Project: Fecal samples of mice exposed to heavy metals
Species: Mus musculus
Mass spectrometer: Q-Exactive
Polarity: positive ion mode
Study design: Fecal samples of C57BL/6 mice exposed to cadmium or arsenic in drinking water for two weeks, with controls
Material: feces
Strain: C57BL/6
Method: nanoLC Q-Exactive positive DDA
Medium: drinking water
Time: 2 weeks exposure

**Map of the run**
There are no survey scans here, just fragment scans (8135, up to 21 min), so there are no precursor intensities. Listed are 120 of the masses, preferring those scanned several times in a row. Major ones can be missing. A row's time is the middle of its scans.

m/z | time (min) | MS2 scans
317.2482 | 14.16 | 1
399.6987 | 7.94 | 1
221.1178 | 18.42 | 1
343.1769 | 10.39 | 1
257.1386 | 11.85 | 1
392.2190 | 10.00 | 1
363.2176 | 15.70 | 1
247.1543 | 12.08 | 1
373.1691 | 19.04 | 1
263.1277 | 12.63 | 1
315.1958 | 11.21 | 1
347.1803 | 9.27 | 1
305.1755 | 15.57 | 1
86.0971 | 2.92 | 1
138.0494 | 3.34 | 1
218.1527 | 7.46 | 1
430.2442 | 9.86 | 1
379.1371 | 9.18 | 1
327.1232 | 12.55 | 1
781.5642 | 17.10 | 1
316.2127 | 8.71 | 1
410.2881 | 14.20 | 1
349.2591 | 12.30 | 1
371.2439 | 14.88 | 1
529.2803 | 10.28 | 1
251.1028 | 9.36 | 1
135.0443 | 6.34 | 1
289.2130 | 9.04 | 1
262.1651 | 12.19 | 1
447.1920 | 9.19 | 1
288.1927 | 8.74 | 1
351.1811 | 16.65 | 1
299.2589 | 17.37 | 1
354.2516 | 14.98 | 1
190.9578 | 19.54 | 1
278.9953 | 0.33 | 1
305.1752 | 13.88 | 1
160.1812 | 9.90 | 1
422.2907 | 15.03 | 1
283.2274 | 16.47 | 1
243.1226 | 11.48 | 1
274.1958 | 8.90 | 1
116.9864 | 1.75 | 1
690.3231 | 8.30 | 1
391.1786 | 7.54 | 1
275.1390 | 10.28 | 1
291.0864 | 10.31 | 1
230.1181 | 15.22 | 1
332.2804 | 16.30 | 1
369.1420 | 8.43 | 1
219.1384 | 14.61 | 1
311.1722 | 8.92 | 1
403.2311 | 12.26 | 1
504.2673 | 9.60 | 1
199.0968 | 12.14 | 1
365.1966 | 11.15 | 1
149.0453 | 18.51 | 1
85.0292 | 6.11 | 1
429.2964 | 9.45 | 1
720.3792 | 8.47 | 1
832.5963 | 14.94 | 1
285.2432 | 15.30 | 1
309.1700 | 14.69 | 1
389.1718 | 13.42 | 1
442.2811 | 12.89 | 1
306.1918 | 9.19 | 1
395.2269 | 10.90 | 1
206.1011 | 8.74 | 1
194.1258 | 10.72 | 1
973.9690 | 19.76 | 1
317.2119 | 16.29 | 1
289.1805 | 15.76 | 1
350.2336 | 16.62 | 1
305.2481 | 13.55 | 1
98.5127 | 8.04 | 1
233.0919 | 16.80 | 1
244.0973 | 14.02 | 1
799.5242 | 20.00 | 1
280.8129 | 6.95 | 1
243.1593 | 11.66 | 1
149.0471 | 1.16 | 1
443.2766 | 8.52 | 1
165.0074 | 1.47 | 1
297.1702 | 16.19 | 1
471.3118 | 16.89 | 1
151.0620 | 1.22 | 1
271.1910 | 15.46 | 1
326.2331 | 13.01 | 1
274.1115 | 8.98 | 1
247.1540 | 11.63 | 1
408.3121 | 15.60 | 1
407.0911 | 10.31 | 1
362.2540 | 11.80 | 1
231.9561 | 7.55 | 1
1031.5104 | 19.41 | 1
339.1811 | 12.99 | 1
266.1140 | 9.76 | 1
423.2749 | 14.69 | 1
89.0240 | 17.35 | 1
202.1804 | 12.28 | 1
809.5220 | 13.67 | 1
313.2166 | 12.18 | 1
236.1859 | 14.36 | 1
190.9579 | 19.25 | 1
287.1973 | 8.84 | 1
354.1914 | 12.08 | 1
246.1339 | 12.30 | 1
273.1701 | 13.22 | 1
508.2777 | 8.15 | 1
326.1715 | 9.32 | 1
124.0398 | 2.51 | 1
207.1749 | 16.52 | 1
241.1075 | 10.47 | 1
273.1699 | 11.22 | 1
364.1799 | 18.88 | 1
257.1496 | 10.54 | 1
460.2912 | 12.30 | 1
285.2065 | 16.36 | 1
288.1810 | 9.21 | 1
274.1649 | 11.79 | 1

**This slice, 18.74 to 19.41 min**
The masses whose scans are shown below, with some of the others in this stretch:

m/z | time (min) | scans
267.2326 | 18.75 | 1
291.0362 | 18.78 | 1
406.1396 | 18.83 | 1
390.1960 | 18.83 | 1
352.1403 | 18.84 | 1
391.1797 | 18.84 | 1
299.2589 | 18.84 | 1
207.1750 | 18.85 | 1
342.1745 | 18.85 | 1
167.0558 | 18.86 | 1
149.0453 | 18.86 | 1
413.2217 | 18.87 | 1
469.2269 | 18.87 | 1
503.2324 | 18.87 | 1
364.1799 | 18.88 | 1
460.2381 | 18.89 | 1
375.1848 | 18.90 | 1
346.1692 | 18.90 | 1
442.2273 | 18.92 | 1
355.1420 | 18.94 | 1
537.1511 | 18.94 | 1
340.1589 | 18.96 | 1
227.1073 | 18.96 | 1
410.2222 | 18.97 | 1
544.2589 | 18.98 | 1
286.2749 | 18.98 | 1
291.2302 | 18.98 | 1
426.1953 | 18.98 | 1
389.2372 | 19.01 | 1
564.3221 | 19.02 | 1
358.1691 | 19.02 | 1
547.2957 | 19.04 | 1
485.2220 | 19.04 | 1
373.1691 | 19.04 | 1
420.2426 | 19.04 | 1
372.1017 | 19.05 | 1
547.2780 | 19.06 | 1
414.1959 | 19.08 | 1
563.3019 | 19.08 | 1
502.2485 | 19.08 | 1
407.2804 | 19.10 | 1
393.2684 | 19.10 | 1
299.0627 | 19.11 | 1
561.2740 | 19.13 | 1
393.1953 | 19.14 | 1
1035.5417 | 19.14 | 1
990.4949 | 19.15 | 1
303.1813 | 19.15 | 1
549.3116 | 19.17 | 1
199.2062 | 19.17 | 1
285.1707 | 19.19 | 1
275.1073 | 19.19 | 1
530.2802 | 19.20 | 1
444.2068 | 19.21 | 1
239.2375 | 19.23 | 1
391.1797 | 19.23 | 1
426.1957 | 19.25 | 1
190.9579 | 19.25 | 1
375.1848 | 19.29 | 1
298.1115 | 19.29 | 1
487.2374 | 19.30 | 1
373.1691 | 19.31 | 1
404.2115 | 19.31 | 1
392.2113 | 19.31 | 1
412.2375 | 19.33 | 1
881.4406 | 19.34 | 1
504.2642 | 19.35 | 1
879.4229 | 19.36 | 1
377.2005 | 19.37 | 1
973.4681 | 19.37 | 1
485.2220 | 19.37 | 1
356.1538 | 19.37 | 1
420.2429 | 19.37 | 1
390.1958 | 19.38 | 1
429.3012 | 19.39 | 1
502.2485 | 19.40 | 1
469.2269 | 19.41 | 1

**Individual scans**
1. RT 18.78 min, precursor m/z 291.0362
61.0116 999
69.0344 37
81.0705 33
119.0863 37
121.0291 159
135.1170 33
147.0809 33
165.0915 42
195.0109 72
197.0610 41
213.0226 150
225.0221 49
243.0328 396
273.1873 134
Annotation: Losses from the precursor: CH4S to 243.0328. Candidate ion formulas, none certain: C14H12ClN2OS+ 0.80; C11H15O5S2+ 0.09. If right, neutral C14H11ClN2OS, [M+H]+. If C14H12ClN2OS+: peaks explained: 243.0328 C13H8ClN2O+, 225.0221 C13H6ClN2+, 213.0226 C12H6ClN2+, 61.0116 C2H5S+.

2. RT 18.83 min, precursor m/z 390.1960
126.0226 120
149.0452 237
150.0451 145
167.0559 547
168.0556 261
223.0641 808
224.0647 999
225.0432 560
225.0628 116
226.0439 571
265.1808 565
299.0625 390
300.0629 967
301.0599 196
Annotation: Not annotated.

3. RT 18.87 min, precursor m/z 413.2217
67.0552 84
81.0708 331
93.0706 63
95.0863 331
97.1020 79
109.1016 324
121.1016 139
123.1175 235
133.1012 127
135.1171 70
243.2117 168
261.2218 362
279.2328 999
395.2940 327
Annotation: Fragments with one fitting formula: 135.1171 C10H15+, 133.1012 C10H13+, 123.1175 C9H15+, 121.1016 C9H13+, 109.1016 C8H13+, 97.1020 C7H13+, 95.0863 C7H11+, 93.0706 C7H9+, 81.0708 C6H9+, 67.0552 C5H7+.

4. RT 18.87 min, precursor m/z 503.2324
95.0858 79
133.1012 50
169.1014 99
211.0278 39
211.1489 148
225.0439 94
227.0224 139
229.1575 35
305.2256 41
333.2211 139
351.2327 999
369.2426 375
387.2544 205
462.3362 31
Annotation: Ion formula probably C24H39O9S+. Another ion of the same compound would help confirm this.

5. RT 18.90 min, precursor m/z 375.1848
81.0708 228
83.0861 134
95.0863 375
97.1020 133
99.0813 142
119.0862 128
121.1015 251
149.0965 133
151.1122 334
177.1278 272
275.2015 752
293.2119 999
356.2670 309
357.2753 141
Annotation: Fragments with one fitting formula: 121.1015 C9H13+, 119.0862 C9H11+, 99.0813 C6H11O+, 97.1020 C7H13+, 95.0863 C7H11+, 83.0861 C6H11+, 81.0708 C6H9+. Candidate ion formulas, none certain: C18H31O6S+ 0.12.

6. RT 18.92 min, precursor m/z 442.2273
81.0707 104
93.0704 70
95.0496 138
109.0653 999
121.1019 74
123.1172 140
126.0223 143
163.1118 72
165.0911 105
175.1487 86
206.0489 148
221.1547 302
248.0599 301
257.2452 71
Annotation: Candidate ion formulas, none certain: C22H36NO6S+ 0.62. If C22H36NO6S+: fragments: 248.0599 C9H14NO5S+, 221.1547 C14H21O2+, 206.0489 C7H12NO4S+, 175.1487 C13H19+, 165.0911 C10H13O2+, 163.1118 C11H15O+, 126.0223 C2H8NO3S+, 123.1172 C9H15+, 121.1019 C9H13+, 109.0653 C7H9O+, 95.0496 C6H7O+, 93.0704 C7H9+, 81.0707 C6H9+.

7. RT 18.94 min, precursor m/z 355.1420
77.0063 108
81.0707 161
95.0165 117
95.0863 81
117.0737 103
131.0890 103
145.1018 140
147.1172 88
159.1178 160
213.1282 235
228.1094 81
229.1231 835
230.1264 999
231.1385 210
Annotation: Fragments with one fitting formula: 159.1178 C12H15+, 147.1172 C11H15+, 145.1018 C11H13+, 95.0863 C7H11+, 81.0707 C6H9+.

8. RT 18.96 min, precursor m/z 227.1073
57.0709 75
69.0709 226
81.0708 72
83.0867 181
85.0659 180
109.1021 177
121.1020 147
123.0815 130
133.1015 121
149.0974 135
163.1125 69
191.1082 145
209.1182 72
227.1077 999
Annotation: Ion formula probably C15H15O2+.

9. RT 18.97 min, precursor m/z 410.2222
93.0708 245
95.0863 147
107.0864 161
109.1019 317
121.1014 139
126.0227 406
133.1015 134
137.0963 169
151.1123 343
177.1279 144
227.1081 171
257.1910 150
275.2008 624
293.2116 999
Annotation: Fragments with one fitting formula: 133.1015 C10H13+, 121.1014 C9H13+, 109.1019 C8H13+, 107.0864 C8H11+, 95.0863 C7H11+, 93.0708 C7H9+.

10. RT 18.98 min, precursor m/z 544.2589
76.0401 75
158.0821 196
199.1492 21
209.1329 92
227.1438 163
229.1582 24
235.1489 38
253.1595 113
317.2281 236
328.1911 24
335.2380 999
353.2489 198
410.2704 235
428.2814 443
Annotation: C26H42NO9S+; most likely C26H41NO9S as [M+H]+. No structure assigned. Likely class: Steroids and steroid derivatives.
Annotated peaks:
m/z 76.0401 C2H6NO2+
m/z 158.0821 C7H12NO3+
m/z 209.1329 C16H17+
m/z 227.1438 C16H19O+
m/z 253.1595 C18H21O+
m/z 317.2281 C24H29+
m/z 335.2380 C24H31O+
m/z 353.2489 C24H33O2+
Ranked candidates for C26H41NO9S [M+H]+:
9% CC(CCC(=O)NCC(=O)O)C1CCC2C3C(=O)CC4CC(OS(=O)(=O)O)CCC4(C)C3CC(O)C12C (in silico)
3% CC(CCC(=O)NCC(=O)O)C1CCC2C3C(=O)CC4CC(O)CCC4(C)C3CC(OS(=O)(=O)O)C12C (in silico)
88% not listed

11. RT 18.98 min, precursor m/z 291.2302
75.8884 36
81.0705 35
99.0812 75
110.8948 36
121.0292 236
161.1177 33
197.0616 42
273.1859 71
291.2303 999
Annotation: Composition C17H32NaO2+; not identified further. Another ion of the same compound would help confirm this.

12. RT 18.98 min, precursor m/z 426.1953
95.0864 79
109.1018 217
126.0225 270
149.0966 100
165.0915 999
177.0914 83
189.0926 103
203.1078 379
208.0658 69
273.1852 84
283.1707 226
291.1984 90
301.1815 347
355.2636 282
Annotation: Ion formula probably C21H32NO6S+.
Annotated peaks:
m/z 95.0864 C7H11+
m/z 109.1018 C8H13+
m/z 126.0225 C2H8NO3S+
m/z 149.0966 C10H13O+
m/z 165.0915 C10H13O2+
m/z 177.0914 C11H13O2+
m/z 189.0926 C12H13O2+
m/z 203.1078 C13H15O2+
m/z 208.0658 C7H14NO4S+
m/z 273.1852 C18H25O2+
m/z 283.1707 C19H23O2+
m/z 301.1815 C19H25O3+

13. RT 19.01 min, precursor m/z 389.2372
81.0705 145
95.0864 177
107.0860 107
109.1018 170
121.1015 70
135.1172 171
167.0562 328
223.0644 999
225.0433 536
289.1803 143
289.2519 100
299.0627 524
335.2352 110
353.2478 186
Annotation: Reads as siloxane background ion.

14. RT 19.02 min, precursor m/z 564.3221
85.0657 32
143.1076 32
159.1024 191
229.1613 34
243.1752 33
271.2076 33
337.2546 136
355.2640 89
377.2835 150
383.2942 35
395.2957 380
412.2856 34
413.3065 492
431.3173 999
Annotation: Ion formula probably C27H50NO9S+.

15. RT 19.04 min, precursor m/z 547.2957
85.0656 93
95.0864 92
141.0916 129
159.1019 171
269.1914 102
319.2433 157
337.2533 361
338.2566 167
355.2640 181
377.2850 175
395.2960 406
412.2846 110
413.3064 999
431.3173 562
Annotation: C27H47O9S+; most likely C27H46O9S as [M+H]+. No structure assigned.

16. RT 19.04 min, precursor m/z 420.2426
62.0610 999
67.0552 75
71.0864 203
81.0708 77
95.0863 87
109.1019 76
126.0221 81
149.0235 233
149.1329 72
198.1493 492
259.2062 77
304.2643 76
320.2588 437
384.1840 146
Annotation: Fragments with one fitting formula: 149.1329 C11H17+, 109.1019 C8H13+, 95.0863 C7H11+, 81.0708 C6H9+, 71.0864 C5H11+, 67.0552 C5H7+, 62.0610 C2H8NO+. Candidate ion formulas, none certain: C20H38NO6S+ 0.35.

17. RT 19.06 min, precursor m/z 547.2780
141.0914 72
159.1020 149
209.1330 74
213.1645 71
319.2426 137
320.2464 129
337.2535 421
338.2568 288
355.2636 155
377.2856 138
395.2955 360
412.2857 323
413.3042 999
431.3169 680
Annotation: Ion formula probably C26H44NO9S+. The selected precursor is its M+1 isotope peak.

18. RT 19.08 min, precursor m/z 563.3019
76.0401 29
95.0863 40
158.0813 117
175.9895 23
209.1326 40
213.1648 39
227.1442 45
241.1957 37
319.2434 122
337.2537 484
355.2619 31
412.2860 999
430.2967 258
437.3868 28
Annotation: Tentatively CC(CCC(=O)NCC(=O)O)C1CCC2C3C(O)CC4CC(OS(=O)(=O)O)CCC4(C)C3CC(O)C12C or a related isomer (C26H43NO9S, [M+NH4]+). Likely class: Steroids and steroid derivatives.
Annotated peaks:
m/z 95.0863 C7H11+
m/z 158.0813 C7H12NO3+
m/z 227.1442 C16H19O+
m/z 412.2860 C23H40O6+•
Ranked candidates for C26H43NO9S [M+NH4]+:
13% CC(CCC(=O)NCC(=O)O)C1CCC2C3C(O)CC4CC(OS(=O)(=O)O)CCC4(C)C3CC(O)C12C
8% CC(CCC(=O)NCC(=O)O)C1CCC2C3C(OS(=O)(=O)O)CC4CC(O)CCC4(C)C3CC(O)C12C
79% not listed

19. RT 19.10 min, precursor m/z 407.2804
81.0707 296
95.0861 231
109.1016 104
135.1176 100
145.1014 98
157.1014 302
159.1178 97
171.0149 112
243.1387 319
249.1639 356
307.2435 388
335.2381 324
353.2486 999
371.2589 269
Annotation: [M+H]+ of C24H38O5; probably 3-alpha-7-beta-12-keto, CC(CCC(=O)O)C1CCC2C3C(O)CC4CC(O)CCC4(C)C3CC(=O)C12C or a near isomer. Likely class: Steroids and steroid derivatives.
Annotated peaks:
m/z 81.0707 C6H9+
m/z 95.0861 C7H11+
m/z 109.1016 C8H13+
m/z 135.1176 C10H15+
m/z 145.1014 C11H13+
m/z 157.1014 C12H13+
m/z 159.1178 C12H15+
m/z 307.2435 C23H31+
m/z 335.2381 C24H31O+
m/z 353.2486 C24H33O2+ loss of 3 H2O
m/z 371.2589 C24H35O3+ loss of 2 H2O
Ranked candidates for C24H38O5 [M+H]+:
22% 3-alpha-7-beta-12-keto, CC(CCC(=O)O)C1CCC2C3C(O)CC4CC(O)CCC4(C)C3CC(=O)C12C
6% 3alpha,12beta-Dihydroxy-11-oxo-5beta-cholan-24-oic Acid, CC(CCC(=O)O)C1CCC2C3CCC4CC(O)CCC4(C)C3C(=O)C(O)C12C
5% CC(CCC(=O)O)C1CC(=O)C2C3CCC4CC(O)CCC4(C)C3CC(O)C12C
67% not listed

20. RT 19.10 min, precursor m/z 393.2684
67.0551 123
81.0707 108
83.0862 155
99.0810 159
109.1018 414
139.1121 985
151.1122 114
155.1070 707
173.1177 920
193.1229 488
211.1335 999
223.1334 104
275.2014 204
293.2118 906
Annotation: Candidate ion formulas, none certain: C20H41O5S+ 0.79. If right, neutral C20H40O5S, [M+H]+. If C20H41O5S+: peaks explained: 293.2118 C18H29O3+, 275.2014 C18H27O2+, 211.1335 C12H19O3+, 193.1229 C12H17O2+, 173.1177 C9H17O3+, 155.1070 C9H15O2+, 151.1122 C10H15O+, 139.1121 C9H15O+, 109.1018 C8H13+, 99.0810 C6H11O+, 83.0862 C6H11+, 81.0707 C6H9+, 67.0551 C5H7+.

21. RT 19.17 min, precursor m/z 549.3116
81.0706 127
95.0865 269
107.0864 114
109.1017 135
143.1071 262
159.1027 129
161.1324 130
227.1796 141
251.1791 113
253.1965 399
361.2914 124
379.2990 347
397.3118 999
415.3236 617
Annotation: Fragments with one fitting formula: 159.1027 C8H15O3+, 109.1017 C8H13+, 107.0864 C8H11+, 95.0865 C7H11+, 81.0706 C6H9+. Candidate ion formulas, none certain: C28H45N4O5S+ 0.09.

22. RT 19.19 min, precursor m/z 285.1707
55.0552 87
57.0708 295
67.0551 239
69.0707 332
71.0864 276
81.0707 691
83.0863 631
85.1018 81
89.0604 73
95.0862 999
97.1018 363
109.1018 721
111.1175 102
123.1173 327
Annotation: Losses from the precursor: C6H10O5 to 123.1173. Candidate ion formulas, none certain: C15H25O5+ 0.85. If right, neutral C15H24O5, [M+H]+. If C15H25O5+: fragment formulas: 123.1173 C9H15+, 111.1175 C8H15+, 109.1018 C8H13+, 97.1018 C7H13+, 95.0862 C7H11+, 89.0604 C4H9O2+, 85.1018 C6H13+, 83.0863 C6H11+, 81.0707 C6H9+, 71.0864 C5H11+, 69.0707 C5H9+, 67.0551 C5H7+, 57.0708 C4H9+, 55.0552 C4H7+.

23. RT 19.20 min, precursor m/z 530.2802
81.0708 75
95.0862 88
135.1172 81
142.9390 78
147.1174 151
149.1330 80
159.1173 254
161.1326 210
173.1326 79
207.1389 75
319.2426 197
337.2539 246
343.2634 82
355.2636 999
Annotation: Composition C26H44NO8S+; not identified further. Likely class: Steroids and steroid derivatives. A better scan would help confirm this.
Annotated peaks:
m/z 81.0708 C6H9+
m/z 95.0862 C7H11+
m/z 135.1172 C10H15+
m/z 147.1174 C11H15+
m/z 149.1330 C11H17+
m/z 159.1173 C12H15+
m/z 161.1326 C12H17+
m/z 173.1326 C13H17+
m/z 207.1389 C13H19O2+
m/z 319.2426 C24H31+
m/z 337.2539 C24H33O+
m/z 343.2634 C23H35O2+
m/z 355.2636 C24H35O2+

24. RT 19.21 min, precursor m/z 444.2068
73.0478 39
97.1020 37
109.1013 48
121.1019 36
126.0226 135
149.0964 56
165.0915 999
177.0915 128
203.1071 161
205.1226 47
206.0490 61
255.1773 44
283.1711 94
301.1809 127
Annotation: Candidate ion formulas, none certain: C21H34NO7S+ 0.21.

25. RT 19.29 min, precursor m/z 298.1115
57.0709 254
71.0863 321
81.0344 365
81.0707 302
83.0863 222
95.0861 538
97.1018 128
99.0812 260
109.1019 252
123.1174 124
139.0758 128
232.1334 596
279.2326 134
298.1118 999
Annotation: C14H20NO4S+; most likely C14H19NO4S as [M+H]+. No structure assigned.
Annotated peaks:
m/z 57.0709 C4H9+
m/z 71.0863 C5H11+
m/z 81.0344 C5H5O+
m/z 81.0707 C6H9+
m/z 83.0863 C6H11+
m/z 95.0861 C7H11+
m/z 97.1018 C7H13+
m/z 99.0812 C6H11O+
m/z 109.1019 C8H13+
m/z 123.1174 C9H15+
m/z 139.0758 C8H11O2+
m/z 232.1334 C14H18NO2+ loss of H2O2S
m/z 298.1118 precursor

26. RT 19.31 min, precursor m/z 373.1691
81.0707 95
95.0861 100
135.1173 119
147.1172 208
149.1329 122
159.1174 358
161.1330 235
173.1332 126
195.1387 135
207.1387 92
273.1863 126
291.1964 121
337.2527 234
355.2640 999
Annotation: Fragments with one fitting formula: 173.1332 C13H17+, 161.1330 C12H17+, 159.1174 C12H15+, 149.1329 C11H17+, 147.1172 C11H15+, 135.1173 C10H15+, 95.0861 C7H11+, 81.0707 C6H9+.

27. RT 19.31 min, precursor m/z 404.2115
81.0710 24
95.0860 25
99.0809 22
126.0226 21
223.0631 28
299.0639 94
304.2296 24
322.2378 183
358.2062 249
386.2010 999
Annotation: Losses from the precursor: H2O to 386.2010, CH2O2 to 358.2062. Candidate ion formulas, none certain: C19H34NO6S+ 0.85. If right, neutral C19H33NO6S, [M+H]+. If C19H34NO6S+: assigned product ions: 386.2010 C19H32NO5S+, 358.2062 C18H32NO4S+, 322.2378 C19H32NO3+.

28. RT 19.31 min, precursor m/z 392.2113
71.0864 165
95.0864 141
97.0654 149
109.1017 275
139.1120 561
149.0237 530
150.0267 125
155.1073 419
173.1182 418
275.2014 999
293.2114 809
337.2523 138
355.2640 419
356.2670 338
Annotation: Fragments with one fitting formula: 173.1182 C9H17O3+, 155.1073 C9H15O2+, 109.1017 C8H13+, 97.0654 C6H9O+, 95.0864 C7H11+, 71.0864 C5H11+.

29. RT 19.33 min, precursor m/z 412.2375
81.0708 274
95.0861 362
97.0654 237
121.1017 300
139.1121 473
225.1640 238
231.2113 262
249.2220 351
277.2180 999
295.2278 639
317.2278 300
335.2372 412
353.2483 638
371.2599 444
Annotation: Fragments with one fitting formula: 121.1017 C9H13+, 97.0654 C6H9O+, 95.0861 C7H11+, 81.0708 C6H9+.

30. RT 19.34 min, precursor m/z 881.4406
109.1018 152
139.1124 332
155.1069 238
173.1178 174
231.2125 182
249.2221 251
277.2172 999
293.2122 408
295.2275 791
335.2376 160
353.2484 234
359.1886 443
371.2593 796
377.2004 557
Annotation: Fragments with one fitting formula: 139.1124 C9H15O+, 109.1018 C8H13+.

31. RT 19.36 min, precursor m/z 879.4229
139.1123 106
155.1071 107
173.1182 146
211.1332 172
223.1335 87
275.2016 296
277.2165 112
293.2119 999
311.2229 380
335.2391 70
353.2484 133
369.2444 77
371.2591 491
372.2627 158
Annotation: Fragments with one fitting formula: 173.1182 C9H17O3+, 139.1123 C9H15O+.

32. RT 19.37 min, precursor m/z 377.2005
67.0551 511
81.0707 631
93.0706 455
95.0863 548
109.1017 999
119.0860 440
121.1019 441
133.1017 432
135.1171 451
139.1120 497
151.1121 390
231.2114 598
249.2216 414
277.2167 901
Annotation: Fragments with one fitting formula: 135.1171 C10H15+, 133.1017 C10H13+, 121.1019 C9H13+, 119.0860 C9H11+, 109.1017 C8H13+, 95.0863 C7H11+, 93.0706 C7H9+, 81.0707 C6H9+, 67.0551 C5H7+. Candidate ion formulas, none certain: C18H33O6S+ 0.19.

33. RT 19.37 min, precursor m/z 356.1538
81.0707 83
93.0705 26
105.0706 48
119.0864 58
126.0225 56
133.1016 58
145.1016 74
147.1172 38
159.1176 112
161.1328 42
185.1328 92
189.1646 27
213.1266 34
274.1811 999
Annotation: Ion formula probably C17H26NO5S+. A better scan would help confirm this.
Annotated peaks:
m/z 81.0707 C6H9+
m/z 105.0706 C8H9+
m/z 119.0864 C9H11+
m/z 126.0225 C2H8NO3S+
m/z 133.1016 C10H13+
m/z 145.1016 C11H13+
m/z 159.1176 C12H15+
m/z 161.1328 C12H17+
m/z 185.1328 C14H17+
m/z 274.1811 C17H24NO2+ loss of H2O3S

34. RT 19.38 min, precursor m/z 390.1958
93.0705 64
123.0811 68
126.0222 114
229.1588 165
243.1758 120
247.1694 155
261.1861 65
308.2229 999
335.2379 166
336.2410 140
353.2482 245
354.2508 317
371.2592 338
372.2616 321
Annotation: Fragments with one fitting formula: 123.0811 C8H11O+, 93.0705 C7H9+.

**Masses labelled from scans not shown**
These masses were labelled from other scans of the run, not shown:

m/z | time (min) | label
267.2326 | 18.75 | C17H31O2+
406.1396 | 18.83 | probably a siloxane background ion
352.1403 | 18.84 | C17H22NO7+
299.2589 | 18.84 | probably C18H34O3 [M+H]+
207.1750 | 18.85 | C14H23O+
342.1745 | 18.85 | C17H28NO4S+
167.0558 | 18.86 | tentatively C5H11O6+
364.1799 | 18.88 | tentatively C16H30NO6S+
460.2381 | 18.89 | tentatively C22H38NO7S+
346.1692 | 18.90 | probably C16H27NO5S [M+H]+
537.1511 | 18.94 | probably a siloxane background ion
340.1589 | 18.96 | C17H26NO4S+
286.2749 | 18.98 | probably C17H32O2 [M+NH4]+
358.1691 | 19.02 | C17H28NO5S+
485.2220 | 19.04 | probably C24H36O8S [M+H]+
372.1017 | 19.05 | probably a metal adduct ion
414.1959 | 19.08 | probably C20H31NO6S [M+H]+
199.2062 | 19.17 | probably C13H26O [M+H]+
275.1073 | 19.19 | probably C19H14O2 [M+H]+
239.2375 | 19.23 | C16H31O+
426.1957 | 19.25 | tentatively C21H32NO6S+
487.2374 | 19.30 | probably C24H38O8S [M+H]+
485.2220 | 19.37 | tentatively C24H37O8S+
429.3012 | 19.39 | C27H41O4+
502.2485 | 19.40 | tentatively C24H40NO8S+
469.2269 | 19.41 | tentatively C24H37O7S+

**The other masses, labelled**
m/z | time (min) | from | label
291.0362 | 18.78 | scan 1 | unknown
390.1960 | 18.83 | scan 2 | unknown
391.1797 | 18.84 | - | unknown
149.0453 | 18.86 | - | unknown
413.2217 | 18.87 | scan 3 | unknown
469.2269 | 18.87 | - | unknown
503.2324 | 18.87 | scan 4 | tentatively C24H39O9S+
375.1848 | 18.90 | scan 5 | unknown
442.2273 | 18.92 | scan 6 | unknown
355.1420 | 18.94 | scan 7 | unknown
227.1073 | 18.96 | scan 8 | tentatively C15H15O2+
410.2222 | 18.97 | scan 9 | unknown
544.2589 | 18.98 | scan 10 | probably C26H41NO9S [M+H]+
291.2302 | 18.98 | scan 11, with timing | probably [M+Na]+ of the molecule that gives 286.2749 (C17H32O2)
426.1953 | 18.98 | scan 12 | tentatively C21H32NO6S+
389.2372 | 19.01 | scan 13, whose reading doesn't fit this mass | unknown
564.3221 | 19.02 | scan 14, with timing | probably [M+NH4]+ of the molecule that gives 547.2957 (C27H46O9S)
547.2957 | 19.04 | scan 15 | probably C27H46O9S [M+H]+
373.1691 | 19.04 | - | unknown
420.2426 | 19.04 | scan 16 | unknown
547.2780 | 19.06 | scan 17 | perhaps an isotope peak of C26H44NO9S+
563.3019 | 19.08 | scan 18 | tentatively CC(CCC(=O)NCC(=O)O)C1CCC2C3C(O)CC4CC(OS(=O)(=O)O)CCC4(C)C3CC(O)C12C or an isomer, C26H43NO9S [M+NH4]+
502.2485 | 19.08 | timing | probably [M+NH4]+ of the molecule that gives 485.2220 (C24H36O8S)
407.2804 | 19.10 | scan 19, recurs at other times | likely 3-alpha-7-beta-12-keto or an isomer, C24H38O5 [M+H]+ (perhaps background, or a peak's tail)
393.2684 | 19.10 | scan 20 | unknown
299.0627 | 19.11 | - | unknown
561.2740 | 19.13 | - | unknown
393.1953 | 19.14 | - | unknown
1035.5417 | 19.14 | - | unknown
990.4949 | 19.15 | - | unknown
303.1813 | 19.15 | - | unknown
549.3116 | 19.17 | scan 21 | unknown
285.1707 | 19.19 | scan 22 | unknown
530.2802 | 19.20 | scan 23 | probably C26H44NO8S+
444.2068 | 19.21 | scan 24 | unknown
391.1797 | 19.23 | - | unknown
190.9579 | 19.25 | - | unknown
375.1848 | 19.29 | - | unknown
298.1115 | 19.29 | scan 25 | probably C14H19NO4S [M+H]+
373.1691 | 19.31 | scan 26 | unknown
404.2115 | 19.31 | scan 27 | unknown
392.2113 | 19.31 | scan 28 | unknown
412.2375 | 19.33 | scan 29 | unknown
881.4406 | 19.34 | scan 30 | unknown
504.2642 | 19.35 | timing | probably [M+NH4]+ of the molecule that gives 487.2374 (C24H38O8S)
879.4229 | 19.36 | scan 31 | unknown
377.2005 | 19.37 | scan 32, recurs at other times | unknown (perhaps background, or a peak's tail)
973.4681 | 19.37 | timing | probably [2M+H]+ of the molecule that gives 487.2374 (C24H38O8S)
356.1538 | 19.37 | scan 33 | tentatively C17H26NO5S+
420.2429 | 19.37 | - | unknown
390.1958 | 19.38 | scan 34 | unknown

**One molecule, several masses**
- At 18.98 min, 2 masses probably come from one molecule, C17H32O2: 286.2749 [M+NH4]+ and 291.2302 [M+Na]+.
- At 19.04 min, 2 masses probably come from one molecule, C27H46O9S: 547.2957 [M+H]+ and 564.3221 [M+NH4]+.
- At 19.04 min, 2 masses probably come from one molecule, C24H36O8S: 485.2220 [M+H]+ and 502.2485 [M+NH4]+.
- At 19.30 min, 3 masses probably come from one molecule, C24H38O8S: 487.2374 [M+H]+, 504.2642 [M+NH4]+ and 973.4681 [2M+H]+.